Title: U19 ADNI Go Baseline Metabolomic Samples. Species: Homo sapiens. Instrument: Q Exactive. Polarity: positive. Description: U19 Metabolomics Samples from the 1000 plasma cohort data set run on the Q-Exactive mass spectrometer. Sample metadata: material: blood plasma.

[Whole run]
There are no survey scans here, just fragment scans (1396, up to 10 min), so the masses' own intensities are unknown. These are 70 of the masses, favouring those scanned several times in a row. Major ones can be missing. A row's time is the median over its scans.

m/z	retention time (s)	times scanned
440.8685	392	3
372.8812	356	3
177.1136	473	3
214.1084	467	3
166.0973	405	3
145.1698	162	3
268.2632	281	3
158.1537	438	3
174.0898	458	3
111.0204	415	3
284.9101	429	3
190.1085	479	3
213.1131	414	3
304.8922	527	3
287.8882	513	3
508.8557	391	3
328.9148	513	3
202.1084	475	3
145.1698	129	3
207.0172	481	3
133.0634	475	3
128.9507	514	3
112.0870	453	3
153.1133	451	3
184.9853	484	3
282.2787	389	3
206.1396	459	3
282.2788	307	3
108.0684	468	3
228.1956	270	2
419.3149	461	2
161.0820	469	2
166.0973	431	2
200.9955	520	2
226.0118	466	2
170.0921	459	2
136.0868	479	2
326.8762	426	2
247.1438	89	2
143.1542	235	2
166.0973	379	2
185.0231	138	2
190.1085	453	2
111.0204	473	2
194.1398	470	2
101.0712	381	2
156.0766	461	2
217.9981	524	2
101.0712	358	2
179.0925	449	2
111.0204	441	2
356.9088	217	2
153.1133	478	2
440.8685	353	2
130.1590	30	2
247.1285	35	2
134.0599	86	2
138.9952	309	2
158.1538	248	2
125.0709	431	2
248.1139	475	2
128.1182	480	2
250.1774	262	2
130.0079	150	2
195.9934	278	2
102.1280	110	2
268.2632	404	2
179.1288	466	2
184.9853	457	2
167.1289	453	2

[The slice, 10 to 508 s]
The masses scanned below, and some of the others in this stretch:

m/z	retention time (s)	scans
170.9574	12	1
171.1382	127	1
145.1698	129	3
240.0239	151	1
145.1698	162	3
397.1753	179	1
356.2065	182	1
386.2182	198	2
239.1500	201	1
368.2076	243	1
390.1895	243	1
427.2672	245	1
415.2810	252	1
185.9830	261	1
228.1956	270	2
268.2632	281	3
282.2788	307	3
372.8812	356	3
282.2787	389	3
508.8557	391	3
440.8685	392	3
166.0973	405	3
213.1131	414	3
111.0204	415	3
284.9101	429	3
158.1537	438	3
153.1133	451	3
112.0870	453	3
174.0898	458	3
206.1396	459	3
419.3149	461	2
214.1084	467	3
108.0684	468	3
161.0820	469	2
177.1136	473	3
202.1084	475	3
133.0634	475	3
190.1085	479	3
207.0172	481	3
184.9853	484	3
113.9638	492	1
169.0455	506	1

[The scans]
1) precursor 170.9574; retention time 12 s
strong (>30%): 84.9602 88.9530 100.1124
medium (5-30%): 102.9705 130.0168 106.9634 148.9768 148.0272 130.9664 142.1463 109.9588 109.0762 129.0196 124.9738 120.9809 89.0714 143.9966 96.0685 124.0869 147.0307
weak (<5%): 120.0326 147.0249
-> Likely inorganic or metal-containing ion. This scan alone may not settle the call.

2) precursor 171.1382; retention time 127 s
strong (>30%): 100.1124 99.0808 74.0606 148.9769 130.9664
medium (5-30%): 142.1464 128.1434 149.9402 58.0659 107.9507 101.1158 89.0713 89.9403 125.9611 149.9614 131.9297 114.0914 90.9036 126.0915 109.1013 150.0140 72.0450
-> Composition C10H19O2+; not identified further. This scan alone may not settle the call. Some main peaks are unassigned, so the spectrum may be mixed.

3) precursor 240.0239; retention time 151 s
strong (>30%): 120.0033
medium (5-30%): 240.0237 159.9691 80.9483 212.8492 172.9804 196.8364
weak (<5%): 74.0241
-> Candidate ion formulas, none certain: C11H11ClNOS+ 0.19. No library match.

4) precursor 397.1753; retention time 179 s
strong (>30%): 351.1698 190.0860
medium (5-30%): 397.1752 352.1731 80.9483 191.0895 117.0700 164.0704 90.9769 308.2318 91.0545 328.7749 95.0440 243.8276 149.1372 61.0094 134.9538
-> Likely Benazeprilat, O=C(O)CN1C(=O)C(NC(CCc2ccccc2)C(=O)O)CCc2ccccc21 or a close isomer (C22H24N2O5, [M+H]+). This scan alone may not settle the call.
Annotated peaks:
m/z 91.0545 C7H7+
m/z 117.0700 C9H9+
m/z 164.0704 C9H10NO2+
m/z 190.0860 C11H12NO2+
m/z 351.1698 C21H23N2O3+ (loss of CH2O2)
m/z 397.1752 C22H25N2O5+ (precursor)

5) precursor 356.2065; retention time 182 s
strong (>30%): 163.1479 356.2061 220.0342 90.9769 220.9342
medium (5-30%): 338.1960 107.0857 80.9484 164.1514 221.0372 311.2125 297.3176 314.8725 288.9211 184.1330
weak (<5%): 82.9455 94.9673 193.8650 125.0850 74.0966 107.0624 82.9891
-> Tentative composition C18H30NO6+.

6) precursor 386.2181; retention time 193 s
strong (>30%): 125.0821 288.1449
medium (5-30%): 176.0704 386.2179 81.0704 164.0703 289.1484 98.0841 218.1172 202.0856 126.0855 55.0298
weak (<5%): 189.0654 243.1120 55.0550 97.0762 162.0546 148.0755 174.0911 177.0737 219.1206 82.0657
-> Tentatively O=C1CCc2cc(OCCCCc3nnnn3C3CCC(O)CC3)ccc2N1 (C20H27N5O3, [M+H]+).
Chance of each structure for C20H27N5O3 [M+H]+:
0.57 O=C1CCc2cc(OCCCCc3nnnn3C3CCC(O)CC3)ccc2N1
0.43 other
Annotated peaks:
m/z 55.0298 C2H3N2+
m/z 55.0550 C4H7+
m/z 81.0704 C6H9+
m/z 97.0762 C5H9N2+
m/z 125.0821 C5H9N4+
m/z 164.0703 C9H10NO2+
m/z 176.0704 C10H10NO2+
m/z 189.0654 C10H9N2O2+
m/z 202.0856 C12H12NO2+
m/z 218.1172 C13H16NO2+
m/z 243.1120 C14H15N2O2+
m/z 288.1449 C14H18N5O2+ (loss of C6H10O)
m/z 386.2179 C20H28N5O3+ (precursor)

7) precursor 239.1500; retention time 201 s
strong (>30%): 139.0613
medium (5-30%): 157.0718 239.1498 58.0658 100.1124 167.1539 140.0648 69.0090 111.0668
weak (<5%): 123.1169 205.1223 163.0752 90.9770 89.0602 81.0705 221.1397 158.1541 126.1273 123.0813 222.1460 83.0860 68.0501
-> Likely formula C11H18N4O2 ([M+H]+, ion C11H19N4O2+).
Annotated peaks:
m/z 58.0658 C3H8N+
m/z 69.0090 C2HN2O+
m/z 100.1124 C6H14N+
m/z 111.0668 C4H7N4+
m/z 123.1169 C9H15+
m/z 139.0613 C5H7N4O+
m/z 157.0718 C5H9N4O2+ (loss of C6H10)
m/z 167.1539 C10H19N2+ (loss of CN2O2)
m/z 239.1498 C11H19N4O2+ (precursor)

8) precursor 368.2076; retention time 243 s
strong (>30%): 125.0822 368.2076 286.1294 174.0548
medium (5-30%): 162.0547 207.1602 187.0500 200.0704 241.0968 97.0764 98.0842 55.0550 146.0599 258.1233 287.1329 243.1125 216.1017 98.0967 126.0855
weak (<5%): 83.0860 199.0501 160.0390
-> Level 2: 3,4-Dehydro Cilostazol | C20H25N5O2 | [M+H]+ | O=c1ccc2cc(OCCCCc3nnnn3C3CCCCC3)ccc2[nH]1.
Annotated peaks:
m/z 55.0550 C4H7+
m/z 83.0860 C6H11+ from *C1CCCCC1
m/z 97.0764 C5H9N2+
m/z 98.0967 C6H12N+
m/z 125.0822 C5H9N4+
m/z 146.0599 C9H8NO+ from *c1ccc2[nH]c(=O)ccc2c1
m/z 160.0390 C9H6NO2+ from *Oc1ccc2[nH]c(=O)ccc2c1
m/z 162.0547 C9H8NO2+ from *Oc1ccc2[nH]c(=O)ccc2c1
m/z 174.0548 C10H8NO2+ from *COc1ccc2[nH]c(=O)ccc2c1
m/z 187.0500 C10H7N2O2+
m/z 199.0501 C11H7N2O2+
m/z 200.0704 C12H10NO2+
m/z 207.1602 C11H19N4+ from *CCCCc1nnnn1C1CCCCC1
m/z 216.1017 C13H14NO2+ from *CCCCOc1ccc2[nH]c(=O)ccc2c1
m/z 241.0968 C14H13N2O2+
m/z 243.1125 C14H15N2O2+
m/z 258.1233 C14H16N3O2+
m/z 286.1294 C14H16N5O2+ from *n1nnnc1CCCCOc1ccc2[nH]c(=O)ccc2c1
m/z 368.2076 C20H26N5O2+ (precursor)

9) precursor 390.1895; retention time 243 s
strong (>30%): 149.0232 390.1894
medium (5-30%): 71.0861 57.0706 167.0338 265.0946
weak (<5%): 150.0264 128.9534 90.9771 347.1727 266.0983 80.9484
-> Appears at about the same time as scan 8, and the two masses fit one molecule, C20H25N5O2, as [M+H]+ there and [M+Na]+ here. Tentatively 3,4-Dehydro Cilostazol, O=c1ccc2cc(OCCCCc3nnnn3C3CCCCC3)ccc2[nH]1 (C20H25N5O2, [M+Na]+). Another ion of the same compound would help confirm this.
Annotated peaks:
m/z 57.0706 C4H9+
m/z 71.0861 C5H11+
m/z 265.0946 C14H14N2NaO2+
m/z 390.1894 C20H25N5NaO2+ (precursor)

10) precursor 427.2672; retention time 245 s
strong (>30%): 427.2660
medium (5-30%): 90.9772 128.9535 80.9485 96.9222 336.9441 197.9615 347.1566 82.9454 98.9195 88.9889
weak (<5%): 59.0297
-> Tentative composition C21H40NaO7+. Another ion of the same compound would help confirm this.

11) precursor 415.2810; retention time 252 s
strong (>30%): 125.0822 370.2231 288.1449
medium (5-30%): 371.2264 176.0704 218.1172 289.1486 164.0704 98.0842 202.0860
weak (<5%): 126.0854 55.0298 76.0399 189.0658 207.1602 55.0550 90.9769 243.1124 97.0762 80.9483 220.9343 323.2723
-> Neutral losses: C2H7N to 370.2231. Small ions: 125.0822 C5H9N4+. Candidate ion formulas, none certain: C22H35N6O2+ 0.17. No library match.

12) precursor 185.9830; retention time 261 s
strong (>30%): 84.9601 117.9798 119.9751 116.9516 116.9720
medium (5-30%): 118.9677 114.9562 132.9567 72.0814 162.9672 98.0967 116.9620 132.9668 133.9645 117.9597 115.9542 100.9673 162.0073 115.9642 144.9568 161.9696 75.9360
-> Likely inorganic or metal-containing ion.

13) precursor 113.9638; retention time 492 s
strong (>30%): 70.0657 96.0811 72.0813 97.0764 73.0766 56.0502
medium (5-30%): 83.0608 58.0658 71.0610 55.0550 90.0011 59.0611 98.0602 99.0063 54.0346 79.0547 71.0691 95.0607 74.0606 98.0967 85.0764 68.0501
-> No formula scored well. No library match.

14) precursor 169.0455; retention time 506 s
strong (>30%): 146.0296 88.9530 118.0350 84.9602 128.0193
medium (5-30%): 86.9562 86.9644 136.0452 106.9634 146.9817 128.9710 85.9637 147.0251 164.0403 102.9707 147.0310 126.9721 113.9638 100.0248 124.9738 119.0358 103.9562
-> No formula scored well. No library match.

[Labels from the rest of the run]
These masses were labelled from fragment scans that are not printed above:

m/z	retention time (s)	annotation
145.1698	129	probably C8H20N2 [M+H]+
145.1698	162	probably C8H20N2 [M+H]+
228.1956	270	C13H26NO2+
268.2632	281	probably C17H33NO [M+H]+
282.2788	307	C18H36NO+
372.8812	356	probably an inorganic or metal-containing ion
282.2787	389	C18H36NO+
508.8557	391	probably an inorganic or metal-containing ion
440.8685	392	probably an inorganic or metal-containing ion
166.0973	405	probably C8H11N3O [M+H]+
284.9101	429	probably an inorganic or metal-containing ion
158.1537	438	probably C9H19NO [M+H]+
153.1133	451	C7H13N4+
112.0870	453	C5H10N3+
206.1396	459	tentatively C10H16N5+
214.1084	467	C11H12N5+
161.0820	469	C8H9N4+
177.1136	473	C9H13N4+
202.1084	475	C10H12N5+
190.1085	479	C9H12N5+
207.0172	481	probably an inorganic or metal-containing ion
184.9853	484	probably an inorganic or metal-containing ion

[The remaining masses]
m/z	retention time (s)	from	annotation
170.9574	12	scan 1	probably an inorganic or metal-containing ion
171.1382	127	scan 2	probably C10H19O2+ (the spectrum may be mixed)
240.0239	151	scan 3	unassigned
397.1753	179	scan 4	likely Benazeprilat or an isomer, C22H24N2O5 [M+H]+
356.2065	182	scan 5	tentatively C18H30NO6+
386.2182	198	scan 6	tentatively O=C1CCc2cc(OCCCCc3nnnn3C3CCC(O)CC3)ccc2N1, C20H27N5O3 [M+H]+
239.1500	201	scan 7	probably C11H18N4O2 [M+H]+
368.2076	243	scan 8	putatively 3,4-Dehydro Cilostazol, C20H25N5O2 [M+H]+
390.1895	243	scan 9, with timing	probably [M+Na]+ of the molecule that gives 368.2076 (putatively 3,4-Dehydro Cilostazol)
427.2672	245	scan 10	tentatively C21H40NaO7+
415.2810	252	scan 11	unassigned
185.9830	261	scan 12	probably an inorganic or metal-containing ion
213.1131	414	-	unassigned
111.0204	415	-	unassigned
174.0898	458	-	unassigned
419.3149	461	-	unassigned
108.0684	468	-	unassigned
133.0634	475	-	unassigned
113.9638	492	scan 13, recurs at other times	unassigned (perhaps background, or a peak's tail)
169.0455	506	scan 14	unassigned

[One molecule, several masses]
- At 243 s, 2 masses probably come from one molecule, putatively 3,4-Dehydro Cilostazol (C20H25N5O2): 368.2076 [M+H]+ and 390.1895 [M+Na]+.